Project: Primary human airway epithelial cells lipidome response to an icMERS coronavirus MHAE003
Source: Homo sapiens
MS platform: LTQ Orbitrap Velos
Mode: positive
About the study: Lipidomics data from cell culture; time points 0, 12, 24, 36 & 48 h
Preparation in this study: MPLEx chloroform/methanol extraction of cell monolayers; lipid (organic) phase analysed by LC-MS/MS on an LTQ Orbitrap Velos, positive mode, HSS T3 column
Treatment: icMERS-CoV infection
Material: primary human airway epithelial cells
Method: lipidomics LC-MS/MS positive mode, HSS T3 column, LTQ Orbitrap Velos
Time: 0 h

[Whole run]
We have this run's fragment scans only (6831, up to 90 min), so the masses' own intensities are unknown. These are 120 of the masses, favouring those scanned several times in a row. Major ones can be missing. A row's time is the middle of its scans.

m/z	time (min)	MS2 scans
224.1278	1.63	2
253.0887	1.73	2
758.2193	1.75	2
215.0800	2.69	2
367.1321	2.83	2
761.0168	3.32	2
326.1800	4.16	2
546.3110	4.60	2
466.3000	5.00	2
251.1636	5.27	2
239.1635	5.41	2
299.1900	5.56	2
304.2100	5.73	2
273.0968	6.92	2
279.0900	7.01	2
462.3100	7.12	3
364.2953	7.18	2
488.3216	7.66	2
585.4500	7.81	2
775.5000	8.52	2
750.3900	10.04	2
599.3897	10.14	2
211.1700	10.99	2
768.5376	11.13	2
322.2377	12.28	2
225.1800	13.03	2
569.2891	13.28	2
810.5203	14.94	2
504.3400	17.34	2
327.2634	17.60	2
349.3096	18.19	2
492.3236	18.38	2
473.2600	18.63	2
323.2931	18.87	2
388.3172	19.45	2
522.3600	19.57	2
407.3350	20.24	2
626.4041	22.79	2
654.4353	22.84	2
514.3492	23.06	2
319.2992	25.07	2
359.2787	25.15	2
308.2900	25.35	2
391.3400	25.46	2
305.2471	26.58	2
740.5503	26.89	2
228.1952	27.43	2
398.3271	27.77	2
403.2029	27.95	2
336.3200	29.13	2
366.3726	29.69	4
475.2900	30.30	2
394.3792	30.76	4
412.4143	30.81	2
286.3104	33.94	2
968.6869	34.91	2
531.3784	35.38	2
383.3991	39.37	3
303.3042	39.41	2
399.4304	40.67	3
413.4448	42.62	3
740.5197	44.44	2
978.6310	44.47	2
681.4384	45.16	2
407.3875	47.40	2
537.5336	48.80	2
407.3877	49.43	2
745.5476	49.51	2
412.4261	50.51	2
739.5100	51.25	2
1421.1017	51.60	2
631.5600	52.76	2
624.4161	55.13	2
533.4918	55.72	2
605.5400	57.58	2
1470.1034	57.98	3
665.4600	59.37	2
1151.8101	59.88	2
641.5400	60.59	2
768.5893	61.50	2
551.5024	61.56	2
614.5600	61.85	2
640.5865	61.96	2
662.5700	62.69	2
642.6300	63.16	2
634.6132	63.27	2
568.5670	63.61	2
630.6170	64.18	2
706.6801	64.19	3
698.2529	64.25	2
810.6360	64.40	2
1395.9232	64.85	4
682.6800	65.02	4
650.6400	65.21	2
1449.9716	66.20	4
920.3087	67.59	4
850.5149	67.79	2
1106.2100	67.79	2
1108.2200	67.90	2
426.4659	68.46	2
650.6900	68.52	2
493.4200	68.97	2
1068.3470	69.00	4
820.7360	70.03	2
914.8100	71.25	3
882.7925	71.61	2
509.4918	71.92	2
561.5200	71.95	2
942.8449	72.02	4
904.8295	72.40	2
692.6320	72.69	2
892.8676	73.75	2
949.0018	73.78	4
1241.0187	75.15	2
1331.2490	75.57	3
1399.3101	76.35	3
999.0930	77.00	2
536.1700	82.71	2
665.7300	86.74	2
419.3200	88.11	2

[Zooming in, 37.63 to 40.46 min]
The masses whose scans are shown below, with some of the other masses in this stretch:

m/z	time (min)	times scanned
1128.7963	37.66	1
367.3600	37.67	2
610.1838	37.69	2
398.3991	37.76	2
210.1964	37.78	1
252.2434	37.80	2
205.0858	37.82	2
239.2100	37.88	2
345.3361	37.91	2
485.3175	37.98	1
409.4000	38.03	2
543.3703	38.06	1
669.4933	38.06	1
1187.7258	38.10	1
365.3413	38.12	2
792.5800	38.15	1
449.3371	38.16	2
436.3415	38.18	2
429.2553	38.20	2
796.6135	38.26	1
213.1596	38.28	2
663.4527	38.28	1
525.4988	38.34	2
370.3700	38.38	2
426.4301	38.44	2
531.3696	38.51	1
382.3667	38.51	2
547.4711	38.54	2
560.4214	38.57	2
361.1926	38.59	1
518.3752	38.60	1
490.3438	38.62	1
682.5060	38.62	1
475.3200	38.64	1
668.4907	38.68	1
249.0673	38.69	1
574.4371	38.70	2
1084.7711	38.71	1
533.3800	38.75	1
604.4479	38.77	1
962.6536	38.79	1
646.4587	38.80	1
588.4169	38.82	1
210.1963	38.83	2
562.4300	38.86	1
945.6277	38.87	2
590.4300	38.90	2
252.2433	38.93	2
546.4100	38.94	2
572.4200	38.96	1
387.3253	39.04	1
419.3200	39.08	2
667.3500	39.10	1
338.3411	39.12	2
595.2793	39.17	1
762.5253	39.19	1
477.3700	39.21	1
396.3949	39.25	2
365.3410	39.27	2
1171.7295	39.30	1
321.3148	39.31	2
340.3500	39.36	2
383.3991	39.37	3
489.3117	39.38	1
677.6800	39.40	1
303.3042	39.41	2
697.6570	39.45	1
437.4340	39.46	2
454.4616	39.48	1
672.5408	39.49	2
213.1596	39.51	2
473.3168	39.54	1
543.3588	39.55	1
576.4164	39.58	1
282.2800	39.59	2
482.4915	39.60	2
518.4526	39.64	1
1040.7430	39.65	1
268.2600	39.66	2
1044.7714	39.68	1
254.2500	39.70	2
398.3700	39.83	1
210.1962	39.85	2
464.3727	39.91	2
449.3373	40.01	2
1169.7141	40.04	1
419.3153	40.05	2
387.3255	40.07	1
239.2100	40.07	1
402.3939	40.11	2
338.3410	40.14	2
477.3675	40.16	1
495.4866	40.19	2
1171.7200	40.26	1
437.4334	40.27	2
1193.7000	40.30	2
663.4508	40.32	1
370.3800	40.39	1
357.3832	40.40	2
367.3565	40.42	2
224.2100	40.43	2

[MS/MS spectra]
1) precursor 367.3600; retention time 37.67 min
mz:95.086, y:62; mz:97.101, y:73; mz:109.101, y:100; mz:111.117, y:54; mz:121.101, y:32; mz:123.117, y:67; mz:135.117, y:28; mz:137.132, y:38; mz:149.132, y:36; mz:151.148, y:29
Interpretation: Small ions: 151.148 C11H19+, 149.132 C11H17+, 137.132 C10H17+, 135.117 C10H15+, 123.117 C9H15+, 121.101 C9H13+, 111.117 C8H15+, 109.101 C8H13+, 97.101 C7H13+, 95.086 C7H11+.

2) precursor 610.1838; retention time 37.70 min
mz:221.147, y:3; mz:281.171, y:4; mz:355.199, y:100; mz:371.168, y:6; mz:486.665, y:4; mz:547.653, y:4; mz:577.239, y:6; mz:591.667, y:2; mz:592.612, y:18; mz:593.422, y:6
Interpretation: Reads as siloxane background ion. This scan alone may not settle the call. Estimated probability 0.93.

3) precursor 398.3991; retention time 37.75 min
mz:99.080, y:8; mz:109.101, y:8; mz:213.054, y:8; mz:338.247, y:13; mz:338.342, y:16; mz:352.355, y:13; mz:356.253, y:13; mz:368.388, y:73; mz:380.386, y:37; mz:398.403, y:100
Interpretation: Precursor loses CH2O to 368.388. Small ions: 109.101 C8H13+, 99.080 C6H11O+.

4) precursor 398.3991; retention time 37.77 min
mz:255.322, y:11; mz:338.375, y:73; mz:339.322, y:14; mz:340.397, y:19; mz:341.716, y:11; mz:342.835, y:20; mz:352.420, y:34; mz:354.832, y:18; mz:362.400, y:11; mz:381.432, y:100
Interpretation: Composition C25H52NO2+; not identified further. This scan alone may not settle the call. Much of the strong signal is not assigned to this ion.

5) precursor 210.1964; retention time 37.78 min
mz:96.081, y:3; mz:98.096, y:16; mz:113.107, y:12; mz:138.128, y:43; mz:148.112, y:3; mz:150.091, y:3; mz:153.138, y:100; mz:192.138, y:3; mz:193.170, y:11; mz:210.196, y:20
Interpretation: C12H24N3+; most likely C12H23N3 as [M+H]+. No structure assigned. Estimated probability 0.85.
Assigned peaks: 210.196 precursor | 193.170 C12H21N2+ loss of NH3 | 153.138 C9H17N2+ loss of C3H7N | 138.128 C9H16N+ loss of C3H8N2 | 113.107 C6H13N2+ loss of C6H11N | 98.096 C6H12N+

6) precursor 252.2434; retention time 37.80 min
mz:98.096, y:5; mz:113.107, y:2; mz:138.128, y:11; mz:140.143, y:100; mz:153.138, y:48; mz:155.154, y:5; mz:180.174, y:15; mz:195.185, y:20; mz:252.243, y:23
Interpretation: C15H30N3+; most likely C15H29N3 as [M+H]+. No structure assigned. Estimated probability 0.98.
Assigned peaks: 252.243 precursor | 195.185 C12H23N2+ loss of C3H7N | 180.174 C12H22N+ loss of C3H8N2 | 155.154 C9H19N2+ loss of C6H11N | 153.138 C9H17N2+ loss of C6H13N | 140.143 C9H18N+ | 138.128 C9H16N+ | 98.096 C6H12N+

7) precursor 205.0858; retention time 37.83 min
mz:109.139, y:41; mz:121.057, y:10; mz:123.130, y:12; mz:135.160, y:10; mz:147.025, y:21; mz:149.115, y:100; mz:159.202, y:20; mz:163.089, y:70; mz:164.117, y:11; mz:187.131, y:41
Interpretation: Ion formula probably C12H13O3+. This scan alone may not settle the call. Much of the strong signal is not assigned to this ion.

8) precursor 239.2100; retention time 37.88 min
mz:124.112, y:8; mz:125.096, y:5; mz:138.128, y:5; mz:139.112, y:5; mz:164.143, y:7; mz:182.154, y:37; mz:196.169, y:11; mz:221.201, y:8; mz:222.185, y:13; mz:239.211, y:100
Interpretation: C14H27N2O+; most likely C14H26N2O as [M+H]+. No structure assigned. Estimated probability 0.72.
Assigned peaks: 239.211 precursor | 222.185 C14H24NO+ loss of NH3 | 221.201 C14H25N2+ loss of H2O | 196.169 C12H22NO+ loss of C2H5N | 182.154 C11H20NO+ loss of C3H7N | 164.143 C11H18N+ loss of C3H9NO | 139.112 C9H15O+ | 138.128 C9H16N+ | 125.096 C8H13O+ | 124.112 C8H14N+

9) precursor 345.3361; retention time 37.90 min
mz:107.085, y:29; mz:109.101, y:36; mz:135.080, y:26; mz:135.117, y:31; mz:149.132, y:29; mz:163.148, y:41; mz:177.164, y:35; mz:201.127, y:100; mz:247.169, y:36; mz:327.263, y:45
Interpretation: Ion formula probably C21H45O3+. This scan alone may not settle the call.

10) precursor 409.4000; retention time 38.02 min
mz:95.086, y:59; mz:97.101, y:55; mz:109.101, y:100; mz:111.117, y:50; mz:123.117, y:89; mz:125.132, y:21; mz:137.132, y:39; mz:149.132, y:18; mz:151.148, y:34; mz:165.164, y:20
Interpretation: Small ions: 165.164 C12H21+, 151.148 C11H19+, 149.132 C11H17+, 137.132 C10H17+, 125.132 C9H17+, 123.117 C9H15+, 111.117 C8H15+, 109.101 C8H13+, 97.101 C7H13+, 95.086 C7H11+.

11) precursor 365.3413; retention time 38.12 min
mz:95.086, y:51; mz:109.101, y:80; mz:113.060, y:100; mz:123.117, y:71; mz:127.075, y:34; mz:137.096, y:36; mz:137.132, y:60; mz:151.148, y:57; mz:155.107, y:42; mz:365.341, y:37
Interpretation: Composition C24H45O2+; not identified further. Estimated probability 0.96.
Assigned peaks: 365.341 precursor | 155.107 C9H15O2+ | 151.148 C11H19+ | 137.132 C10H17+ | 137.096 C9H13O+ | 127.075 C7H11O2+ | 123.117 C9H15+ | 113.060 C6H9O2+ | 109.101 C8H13+ | 95.086 C7H11+

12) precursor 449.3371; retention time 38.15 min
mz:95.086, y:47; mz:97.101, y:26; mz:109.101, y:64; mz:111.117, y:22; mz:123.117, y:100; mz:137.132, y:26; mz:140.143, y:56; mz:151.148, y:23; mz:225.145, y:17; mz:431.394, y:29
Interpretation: Small ions: 151.148 C11H19+, 140.143 C9H18N+, 137.132 C10H17+, 123.117 C9H15+, 111.117 C8H15+, 109.101 C8H13+, 97.101 C7H13+, 95.086 C7H11+. Tentative formulas, best first: C26H45N2O4+, score 0.46.

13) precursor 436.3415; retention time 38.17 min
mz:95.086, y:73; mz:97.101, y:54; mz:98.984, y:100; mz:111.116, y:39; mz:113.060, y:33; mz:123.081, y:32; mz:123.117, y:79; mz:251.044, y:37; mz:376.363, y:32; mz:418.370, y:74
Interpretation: Ion formula probably C26H46NO4+.

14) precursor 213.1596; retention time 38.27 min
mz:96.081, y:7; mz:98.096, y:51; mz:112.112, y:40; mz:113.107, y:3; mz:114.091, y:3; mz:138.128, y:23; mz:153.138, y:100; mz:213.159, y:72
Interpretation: C11H21N2O2+; most likely C11H20N2O2 as [M+H]+. No structure assigned. Estimated probability 0.90.
Assigned peaks: 213.159 precursor | 153.138 C9H17N2+ loss of C2H4O2 | 138.128 C9H16N+ loss of C2H5NO2 | 112.112 C7H14N+ | 98.096 C6H12N+ | 96.081 C6H10N+

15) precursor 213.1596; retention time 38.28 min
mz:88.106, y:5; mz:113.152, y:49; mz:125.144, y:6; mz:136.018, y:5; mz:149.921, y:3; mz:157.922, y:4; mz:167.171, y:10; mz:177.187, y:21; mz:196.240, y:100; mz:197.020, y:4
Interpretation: Ion formula probably C11H21N2O2+. Much of the strong signal is not assigned to this ion.

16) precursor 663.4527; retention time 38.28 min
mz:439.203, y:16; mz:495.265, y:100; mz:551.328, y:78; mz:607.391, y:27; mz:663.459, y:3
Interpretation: Level 2: Tris(2,4-di-tert-butylphenyl)phosphate | C42H63O4P | [M+H]+ | CC(C)(C)c1ccc(OP(=O)(Oc2ccc(C(C)(C)C)cc2C(C)(C)C)Oc2ccc(C(C)(C)C)cc2C(C)(C)C)c(C(C)(C)C)c1.
Assigned peaks: 663.459 precursor | 607.391 C38H56O4P+ loss of C4H8 | 551.328 C34H48O4P+ | 495.265 C30H40O4P+ | 439.203 C26H32O4P+

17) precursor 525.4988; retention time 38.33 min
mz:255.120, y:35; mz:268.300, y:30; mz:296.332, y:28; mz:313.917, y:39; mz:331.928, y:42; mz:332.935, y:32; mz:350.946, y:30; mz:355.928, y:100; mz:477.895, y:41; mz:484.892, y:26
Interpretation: No annotation.

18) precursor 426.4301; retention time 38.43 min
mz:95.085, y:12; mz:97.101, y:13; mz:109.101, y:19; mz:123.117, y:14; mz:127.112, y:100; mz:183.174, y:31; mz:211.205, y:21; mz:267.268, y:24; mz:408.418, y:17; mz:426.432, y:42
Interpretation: Ion C27H56NO2+; neutral C27H55NO2, RDBE 1; structure open.
Assigned peaks: 426.432 precursor | 267.268 C18H35O+ | 211.205 C14H27O+ | 183.174 C12H23O+ | 127.112 C8H15O+ | 123.117 C9H15+ | 109.101 C8H13+ | 97.101 C7H13+ | 95.085 C7H11+

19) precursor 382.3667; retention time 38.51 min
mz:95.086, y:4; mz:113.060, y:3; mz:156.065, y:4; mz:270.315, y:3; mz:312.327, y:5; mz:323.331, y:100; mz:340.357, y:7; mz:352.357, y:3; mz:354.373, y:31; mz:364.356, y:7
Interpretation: C24H48NO2+; most likely C24H47NO2 as [M+H]+. No structure assigned. Estimated probability 0.94.
Assigned peaks: 364.356 C24H46NO+ loss of H2O | 354.373 C23H48NO+ loss of CO | 340.357 C22H46NO+ loss of C2H2O | 323.331 C22H43O+ loss of C2H5NO | 312.327 C20H42NO+ loss of C4H6O

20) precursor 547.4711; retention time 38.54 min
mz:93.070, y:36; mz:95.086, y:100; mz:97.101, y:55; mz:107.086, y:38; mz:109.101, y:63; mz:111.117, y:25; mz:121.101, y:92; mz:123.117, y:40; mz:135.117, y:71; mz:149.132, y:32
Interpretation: Composition C35H63O4+; not identified further. Estimated probability 0.97.
Assigned peaks: 149.132 C11H17+ | 135.117 C10H15+ | 123.117 C9H15+ | 121.101 C9H13+ | 111.117 C8H15+ | 109.101 C8H13+ | 107.086 C8H11+ | 97.101 C7H13+ | 95.086 C7H11+ | 93.070 C7H9+

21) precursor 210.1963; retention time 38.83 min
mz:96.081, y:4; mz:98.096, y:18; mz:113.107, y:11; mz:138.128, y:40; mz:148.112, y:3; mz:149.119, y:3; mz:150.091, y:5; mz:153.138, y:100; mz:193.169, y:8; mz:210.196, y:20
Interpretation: C12H24N3+; most likely C12H23N3 as [M+H]+. No structure assigned. Estimated probability 0.85.
Assigned peaks: 210.196 precursor | 193.169 C12H21N2+ loss of NH3 | 153.138 C9H17N2+ loss of C3H7N | 138.128 C9H16N+ loss of C3H8N2 | 113.107 C6H13N2+ loss of C6H11N | 98.096 C6H12N+

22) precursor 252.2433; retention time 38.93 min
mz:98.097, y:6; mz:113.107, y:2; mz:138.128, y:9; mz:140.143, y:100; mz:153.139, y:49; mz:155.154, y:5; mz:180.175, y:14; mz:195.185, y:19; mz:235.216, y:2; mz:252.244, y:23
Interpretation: C15H30N3+; most likely C15H29N3 as [M+H]+. No structure assigned. Estimated probability 0.98.
Assigned peaks: 252.244 precursor | 195.185 C12H23N2+ loss of C3H7N | 180.175 C12H22N+ loss of C3H8N2 | 155.154 C9H19N2+ loss of C6H11N | 153.139 C9H17N2+ loss of C6H13N | 140.143 C9H18N+ | 138.128 C9H16N+ | 98.097 C6H12N+

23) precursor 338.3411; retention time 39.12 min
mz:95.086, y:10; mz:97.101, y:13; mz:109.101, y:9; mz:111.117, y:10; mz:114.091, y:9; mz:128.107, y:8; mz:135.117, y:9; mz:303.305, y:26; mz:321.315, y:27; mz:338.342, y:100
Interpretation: C22H43NO, seen as [M+H]+: FA 22:1 amide. Double-bond position and branching are not determined.
Assigned peaks: 338.342 precursor | 321.315 C22H41O+ loss of NH3 | 303.305 C22H39+ loss of H2O + NH3 | 135.117 C10H15+ | 128.107 C7H14NO+ | 114.091 C6H12NO+ | 111.117 C8H15+ | 109.101 C8H13+ | 97.101 C7H13+ | 95.086 C7H11+

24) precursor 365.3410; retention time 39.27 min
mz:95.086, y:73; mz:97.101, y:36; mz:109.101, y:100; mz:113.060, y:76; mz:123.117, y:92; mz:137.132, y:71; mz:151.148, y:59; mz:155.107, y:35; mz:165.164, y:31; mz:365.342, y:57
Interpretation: Composition C24H45O2+; not identified further. Estimated probability 0.96.
Assigned peaks: 365.342 precursor | 165.164 C12H21+ | 155.107 C9H15O2+ | 151.148 C11H19+ | 137.132 C10H17+ | 123.117 C9H15+ | 113.060 C6H9O2+ | 109.101 C8H13+ | 97.101 C7H13+ | 95.086 C7H11+

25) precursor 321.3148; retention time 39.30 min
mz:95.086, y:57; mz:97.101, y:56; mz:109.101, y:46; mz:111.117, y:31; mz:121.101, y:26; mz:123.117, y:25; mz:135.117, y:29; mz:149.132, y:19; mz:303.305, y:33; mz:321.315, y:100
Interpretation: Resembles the [M+H-H2O]+ spectrum of Lactobacillic acid (CCCCCCC1CC1CCCCCCCCCC(=O)O, m/z 279.2682); the precursor differs by +C3H6. (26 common, 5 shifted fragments) That gives C22H41O+.
Assigned peaks: 321.315 precursor | 303.305 C22H39+ loss of H2O | 149.132 C11H17+ | 135.117 C10H15+ | 123.117 C9H15+ | 121.101 C9H13+ | 111.117 C8H15+ | 109.101 C8H13+ | 97.101 C7H13+ | 95.086 C7H11+

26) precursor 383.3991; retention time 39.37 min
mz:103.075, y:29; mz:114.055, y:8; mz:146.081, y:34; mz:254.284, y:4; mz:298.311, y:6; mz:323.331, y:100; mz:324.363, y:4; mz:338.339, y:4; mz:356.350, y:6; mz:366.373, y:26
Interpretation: C24H51N2O+; most likely C24H50N2O as [M+H]+. No structure assigned. Estimated probability 0.92.
Assigned peaks: 366.373 C24H48NO+ loss of NH3 | 324.363 C22H46N+ loss of C2H5NO | 323.331 C22H43O+ loss of C2H8N2 | 298.311 C19H40NO+ loss of C5H11N | 254.284 C17H36N+

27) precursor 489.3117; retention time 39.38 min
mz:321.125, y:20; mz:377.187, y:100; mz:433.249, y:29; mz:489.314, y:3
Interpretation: C29H46O4P+; most likely C29H45O4P as [M+H]+. No structure assigned. Estimated probability 0.92.
Assigned peaks: 489.314 precursor | 433.249 C25H38O4P+ loss of C4H8 | 377.187 C21H30O4P+ | 321.125 C17H22O4P+
Structure candidates for C29H45O4P [M+H]+, most likely first: bis(2,4-ditert-butylphenyl) methyl phosphate, COP(=O)(Oc1ccc(C(C)(C)C)cc1C(C)(C)C)Oc1ccc(C(C)(C)C)cc1C(C)(C)C, p=31% | none of these, p=69%

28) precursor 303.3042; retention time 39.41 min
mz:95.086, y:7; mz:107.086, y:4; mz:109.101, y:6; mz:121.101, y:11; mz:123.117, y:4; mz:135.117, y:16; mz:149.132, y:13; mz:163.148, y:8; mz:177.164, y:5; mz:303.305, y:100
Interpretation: Composition C22H39+; not identified further. Estimated probability 1.00.
Assigned peaks: 303.305 precursor | 177.164 C13H21+ | 163.148 C12H19+ | 149.132 C11H17+ | 135.117 C10H15+ | 123.117 C9H15+ | 121.101 C9H13+ | 109.101 C8H13+ | 107.086 C8H11+ | 95.086 C7H11+
Structure candidates for C22H38 [M+H]+, most likely first: CCC=CCC=CCC=CCC=CCCCCCCCCC (in silico), p=11% | none of these, p=89%

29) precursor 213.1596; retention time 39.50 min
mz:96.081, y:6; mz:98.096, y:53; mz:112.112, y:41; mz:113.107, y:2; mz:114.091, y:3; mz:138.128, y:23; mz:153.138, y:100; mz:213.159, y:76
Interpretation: C11H21N2O2+; most likely C11H20N2O2 as [M+H]+. No structure assigned. Estimated probability 0.90.
Assigned peaks: 213.159 precursor | 153.138 C9H17N2+ loss of C2H4O2 | 138.128 C9H16N+ loss of C2H5NO2 | 112.112 C7H14N+ | 98.096 C6H12N+ | 96.081 C6H10N+

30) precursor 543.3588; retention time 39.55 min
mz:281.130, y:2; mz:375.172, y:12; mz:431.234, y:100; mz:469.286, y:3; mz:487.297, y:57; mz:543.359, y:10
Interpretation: C33H52O4P+; most likely C33H51O4P as [M+H]+. No structure assigned. Estimated probability 0.91.
Assigned peaks: 543.359 precursor | 487.297 C29H44O4P+ loss of C4H8 | 431.234 C25H36O4P+ | 375.172 C21H28O4P+
Structure candidates for C33H51O4P [M+H]+, most likely first: CCC(C)OP1(=O)Oc2c(cc(C(C)(C)C)cc2C(C)(C)C)Cc2cc(C(C)(C)C)cc(C(C)(C)C)c2O1, p=14% | none of these, p=86%

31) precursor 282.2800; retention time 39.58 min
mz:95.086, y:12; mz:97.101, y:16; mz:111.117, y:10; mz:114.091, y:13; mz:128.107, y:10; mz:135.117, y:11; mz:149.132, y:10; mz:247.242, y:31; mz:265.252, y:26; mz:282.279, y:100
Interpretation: [M+H]+ of FA 18:1 amide, C18H35NO; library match, given at the level the spectrum supports. Double-bond position and branching are not determined.
Assigned peaks: 282.279 precursor | 265.252 C18H33O+ loss of NH3 | 247.242 C18H31+ loss of H2O + NH3 | 149.132 C11H17+ | 135.117 C10H15+ | 128.107 C7H14NO+ | 114.091 C6H12NO+ | 111.117 C8H15+ | 97.101 C7H13+ | 95.086 C7H11+

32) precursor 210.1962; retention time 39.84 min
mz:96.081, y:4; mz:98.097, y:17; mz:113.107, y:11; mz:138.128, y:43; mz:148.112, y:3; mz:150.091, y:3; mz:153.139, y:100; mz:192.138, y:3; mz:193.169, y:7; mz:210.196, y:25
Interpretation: C12H24N3+; most likely C12H23N3 as [M+H]+. No structure assigned. Estimated probability 0.85.
Assigned peaks: 210.196 precursor | 193.169 C12H21N2+ loss of NH3 | 153.139 C9H17N2+ loss of C3H7N | 138.128 C9H16N+ loss of C3H8N2 | 113.107 C6H13N2+ loss of C6H11N | 98.097 C6H12N+

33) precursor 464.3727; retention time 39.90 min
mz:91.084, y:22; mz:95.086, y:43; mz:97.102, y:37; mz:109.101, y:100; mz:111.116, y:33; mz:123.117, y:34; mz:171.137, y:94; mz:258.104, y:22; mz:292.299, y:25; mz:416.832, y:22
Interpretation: Composition C28H50NO4+; not identified further. Estimated probability 0.96.
Assigned peaks: 292.299 C20H38N+ | 171.137 C10H19O2+ | 123.117 C9H15+ | 111.116 C8H15+ | 109.101 C8H13+ | 97.102 C7H13+ | 95.086 C7H11+

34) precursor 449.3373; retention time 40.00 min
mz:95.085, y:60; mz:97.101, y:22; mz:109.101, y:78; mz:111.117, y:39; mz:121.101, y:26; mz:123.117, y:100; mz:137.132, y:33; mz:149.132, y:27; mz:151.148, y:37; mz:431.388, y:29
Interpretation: Small ions: 151.148 C11H19+, 149.132 C11H17+, 137.132 C10H17+, 123.117 C9H15+, 121.101 C9H13+, 111.117 C8H15+, 109.101 C8H13+, 97.101 C7H13+, 95.085 C7H11+. Tentative formulas, best first: C26H45N2O4+, score 0.47.

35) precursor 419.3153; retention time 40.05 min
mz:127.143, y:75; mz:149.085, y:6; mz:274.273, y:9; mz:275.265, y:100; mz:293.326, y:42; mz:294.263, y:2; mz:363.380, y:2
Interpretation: Composition C26H43O4+; not identified further. This scan alone may not settle the call. Much of the strong signal is not assigned to this ion.

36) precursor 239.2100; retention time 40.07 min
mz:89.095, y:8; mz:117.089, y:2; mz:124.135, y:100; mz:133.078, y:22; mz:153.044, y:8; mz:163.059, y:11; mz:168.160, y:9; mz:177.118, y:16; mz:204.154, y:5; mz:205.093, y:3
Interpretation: Ion formula probably C14H27N2O+. This scan alone may not settle the call. Much of the strong signal is not assigned to this ion.

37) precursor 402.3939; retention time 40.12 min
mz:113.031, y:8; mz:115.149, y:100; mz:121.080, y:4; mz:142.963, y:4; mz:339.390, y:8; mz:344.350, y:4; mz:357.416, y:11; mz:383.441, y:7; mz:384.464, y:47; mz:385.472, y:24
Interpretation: Ion formula probably C24H52NO3+. Estimated probability 0.77.
Assigned peaks: 115.149 C8H19+

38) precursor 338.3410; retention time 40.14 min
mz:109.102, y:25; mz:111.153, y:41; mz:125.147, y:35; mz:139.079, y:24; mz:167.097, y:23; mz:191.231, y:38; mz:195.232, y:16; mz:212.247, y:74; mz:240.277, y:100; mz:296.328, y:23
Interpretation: Composition C22H44NO+; not identified further. This scan alone may not settle the call. Much of the strong signal is not assigned to this ion.

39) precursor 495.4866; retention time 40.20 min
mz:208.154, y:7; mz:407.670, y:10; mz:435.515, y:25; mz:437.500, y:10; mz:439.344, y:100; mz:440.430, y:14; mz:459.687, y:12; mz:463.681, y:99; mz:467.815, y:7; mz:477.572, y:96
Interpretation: Composition C31H63N2O2+; not identified further. This scan alone may not settle the call. Much of the strong signal is not assigned to this ion.

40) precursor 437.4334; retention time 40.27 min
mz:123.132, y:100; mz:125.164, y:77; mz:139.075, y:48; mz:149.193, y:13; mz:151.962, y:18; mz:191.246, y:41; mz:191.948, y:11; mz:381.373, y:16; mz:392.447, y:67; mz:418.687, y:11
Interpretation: Composition C29H57O2+; not identified further. This scan alone may not settle the call. Much of the strong signal is not assigned to this ion.

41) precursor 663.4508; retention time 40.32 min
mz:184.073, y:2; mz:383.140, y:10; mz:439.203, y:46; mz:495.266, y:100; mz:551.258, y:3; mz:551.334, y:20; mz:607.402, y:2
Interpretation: Likely Tris(2,4-di-tert-butylphenyl)phosphate, CC(C)(C)c1ccc(OP(=O)(Oc2ccc(C(C)(C)C)cc2C(C)(C)C)Oc2ccc(C(C)(C)C)cc2C(C)(C)C)c(C(C)(C)C)c1 or a close isomer (C42H63O4P, [M+H]+). Estimated probability 0.83. Class: Organic phosphoric acids and derivatives.
Assigned peaks: 495.266 C30H40O4P+ | 439.203 C26H32O4P+ | 383.140 C22H24O4P+
Structure candidates for C42H63O4P [M+H]+, most likely first: Tris(2,4-di-tert-butylphenyl)phosphate, CC(C)(C)c1ccc(OP(=O)(Oc2ccc(C(C)(C)C)cc2C(C)(C)C)Oc2ccc(C(C)(C)C)cc2C(C)(C)C)c(C(C)(C)C)c1, p=43% | tris(3,5-ditert-butylphenyl) phosphate, CC(C)(C)c1cc(OP(=O)(Oc2cc(C(C)(C)C)cc(C(C)(C)C)c2)Oc2cc(C(C)(C)C)cc(C(C)(C)C)c2)cc(C(C)(C)C)c1, p=3% | none of these, p=54%

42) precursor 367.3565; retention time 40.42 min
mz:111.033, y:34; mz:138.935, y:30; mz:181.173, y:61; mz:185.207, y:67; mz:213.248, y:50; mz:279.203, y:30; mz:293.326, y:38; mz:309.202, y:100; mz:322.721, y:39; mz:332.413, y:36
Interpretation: Ion formula probably C24H47O2+. Much of the strong signal is not assigned to this ion.

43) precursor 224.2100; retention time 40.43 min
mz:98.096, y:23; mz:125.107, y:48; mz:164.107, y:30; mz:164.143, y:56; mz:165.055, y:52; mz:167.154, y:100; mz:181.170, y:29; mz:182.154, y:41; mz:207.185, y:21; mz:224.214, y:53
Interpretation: Small ions: 167.154 C10H19N2+, 164.143 C11H18N+, 98.096 C6H12N+.

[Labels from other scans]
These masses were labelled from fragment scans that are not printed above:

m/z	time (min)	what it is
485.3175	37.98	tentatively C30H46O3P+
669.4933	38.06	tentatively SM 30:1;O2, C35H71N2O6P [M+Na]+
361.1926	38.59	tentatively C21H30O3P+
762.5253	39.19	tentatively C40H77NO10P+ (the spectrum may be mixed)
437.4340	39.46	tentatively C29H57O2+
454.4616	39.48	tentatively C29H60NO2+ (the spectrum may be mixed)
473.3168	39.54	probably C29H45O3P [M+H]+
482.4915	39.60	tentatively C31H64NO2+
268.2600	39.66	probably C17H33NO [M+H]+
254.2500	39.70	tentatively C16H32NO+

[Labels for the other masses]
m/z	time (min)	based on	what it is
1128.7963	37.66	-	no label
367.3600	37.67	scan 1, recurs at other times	no label (perhaps background, or a peak's tail)
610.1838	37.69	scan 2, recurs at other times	probably a siloxane background ion (perhaps background, or a peak's tail)
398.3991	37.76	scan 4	probably C25H52NO2+ (the spectrum may be mixed)
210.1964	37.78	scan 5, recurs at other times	probably C12H23N3 [M+H]+ (perhaps background, or a peak's tail)
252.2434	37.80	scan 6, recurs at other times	probably C15H29N3 [M+H]+ (perhaps background, or a peak's tail)
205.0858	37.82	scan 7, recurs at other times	tentatively C12H13O3+ (the spectrum may be mixed) (perhaps background, or a peak's tail)
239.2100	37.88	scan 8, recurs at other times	probably C14H26N2O [M+H]+ (perhaps background, or a peak's tail)
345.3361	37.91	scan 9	tentatively C21H45O3+
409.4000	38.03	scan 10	no label
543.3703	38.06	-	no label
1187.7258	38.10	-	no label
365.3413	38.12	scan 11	C24H45O2+
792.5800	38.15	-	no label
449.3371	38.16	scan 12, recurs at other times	no label (perhaps background, or a peak's tail)
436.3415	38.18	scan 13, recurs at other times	tentatively C26H46NO4+ (perhaps background, or a peak's tail)
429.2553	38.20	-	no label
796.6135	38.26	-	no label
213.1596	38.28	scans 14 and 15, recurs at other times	probably C11H20N2O2 [M+H]+ (perhaps background, or a peak's tail)
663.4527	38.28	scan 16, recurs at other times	putatively Tris(2,4-di-tert-butylphenyl)phosphate, C42H63O4P [M+H]+, usually a lab contaminant (perhaps background, or a peak's tail)
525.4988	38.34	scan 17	no label
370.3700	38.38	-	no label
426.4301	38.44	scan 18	C27H56NO2+
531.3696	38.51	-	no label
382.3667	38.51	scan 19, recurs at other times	probably C24H47NO2 [M+H]+ (perhaps background, or a peak's tail)
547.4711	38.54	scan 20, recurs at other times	C35H63O4+ (perhaps background, or a peak's tail)
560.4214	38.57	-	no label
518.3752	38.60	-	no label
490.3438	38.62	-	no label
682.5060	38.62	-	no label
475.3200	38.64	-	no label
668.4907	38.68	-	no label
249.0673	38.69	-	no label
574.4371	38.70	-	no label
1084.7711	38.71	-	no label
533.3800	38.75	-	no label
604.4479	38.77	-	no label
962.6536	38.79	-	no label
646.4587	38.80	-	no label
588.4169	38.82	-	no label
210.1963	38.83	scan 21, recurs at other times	probably C12H23N3 [M+H]+ (perhaps background, or a peak's tail)
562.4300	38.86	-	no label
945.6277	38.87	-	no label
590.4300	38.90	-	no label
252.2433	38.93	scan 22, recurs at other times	probably C15H29N3 [M+H]+ (perhaps background, or a peak's tail)
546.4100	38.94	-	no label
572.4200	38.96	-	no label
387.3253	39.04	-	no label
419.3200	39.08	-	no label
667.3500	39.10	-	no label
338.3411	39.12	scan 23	putatively FA 22:1 amide, C22H43NO [M+H]+, usually a lab contaminant
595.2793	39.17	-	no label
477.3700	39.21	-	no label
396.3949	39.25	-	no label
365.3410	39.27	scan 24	C24H45O2+
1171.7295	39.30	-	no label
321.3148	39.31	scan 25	C22H41O+
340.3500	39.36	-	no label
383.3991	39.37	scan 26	probably C24H50N2O [M+H]+
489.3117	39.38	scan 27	probably C29H45O4P [M+H]+
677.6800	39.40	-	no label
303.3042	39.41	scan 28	C22H39+
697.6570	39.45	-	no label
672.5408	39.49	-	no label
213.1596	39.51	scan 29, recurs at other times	probably C11H20N2O2 [M+H]+ (perhaps background, or a peak's tail)
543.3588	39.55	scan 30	probably C33H51O4P [M+H]+
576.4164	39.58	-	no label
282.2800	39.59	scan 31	putatively FA 18:1 amide, C18H35NO [M+H]+, usually a lab contaminant
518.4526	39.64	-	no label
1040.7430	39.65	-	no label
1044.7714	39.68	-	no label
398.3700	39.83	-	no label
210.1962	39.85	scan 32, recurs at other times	probably C12H23N3 [M+H]+ (perhaps background, or a peak's tail)
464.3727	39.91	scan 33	C28H50NO4+
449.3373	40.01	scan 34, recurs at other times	no label (perhaps background, or a peak's tail)
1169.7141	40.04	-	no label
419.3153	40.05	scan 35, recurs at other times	probably C26H43O4+ (the spectrum may be mixed) (perhaps background, or a peak's tail)
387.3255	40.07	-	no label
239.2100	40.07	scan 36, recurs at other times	tentatively C14H27N2O+ (the spectrum may be mixed) (perhaps background, or a peak's tail)
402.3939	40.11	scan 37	tentatively C24H52NO3+
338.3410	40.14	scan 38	probably C22H44NO+ (the spectrum may be mixed)
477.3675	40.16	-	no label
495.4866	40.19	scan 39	probably C31H63N2O2+ (the spectrum may be mixed)
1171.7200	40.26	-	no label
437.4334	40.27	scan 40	probably C29H57O2+ (the spectrum may be mixed)
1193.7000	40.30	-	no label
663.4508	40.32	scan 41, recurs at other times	likely Tris(2,4-di-tert-butylphenyl)phosphate or an isomer, C42H63O4P [M+H]+, usually a lab contaminant (perhaps background, or a peak's tail)
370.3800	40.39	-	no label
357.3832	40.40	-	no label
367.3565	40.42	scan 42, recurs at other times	tentatively C24H47O2+ (the spectrum may be mixed) (perhaps background, or a peak's tail)
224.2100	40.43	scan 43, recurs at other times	no label (perhaps background, or a peak's tail)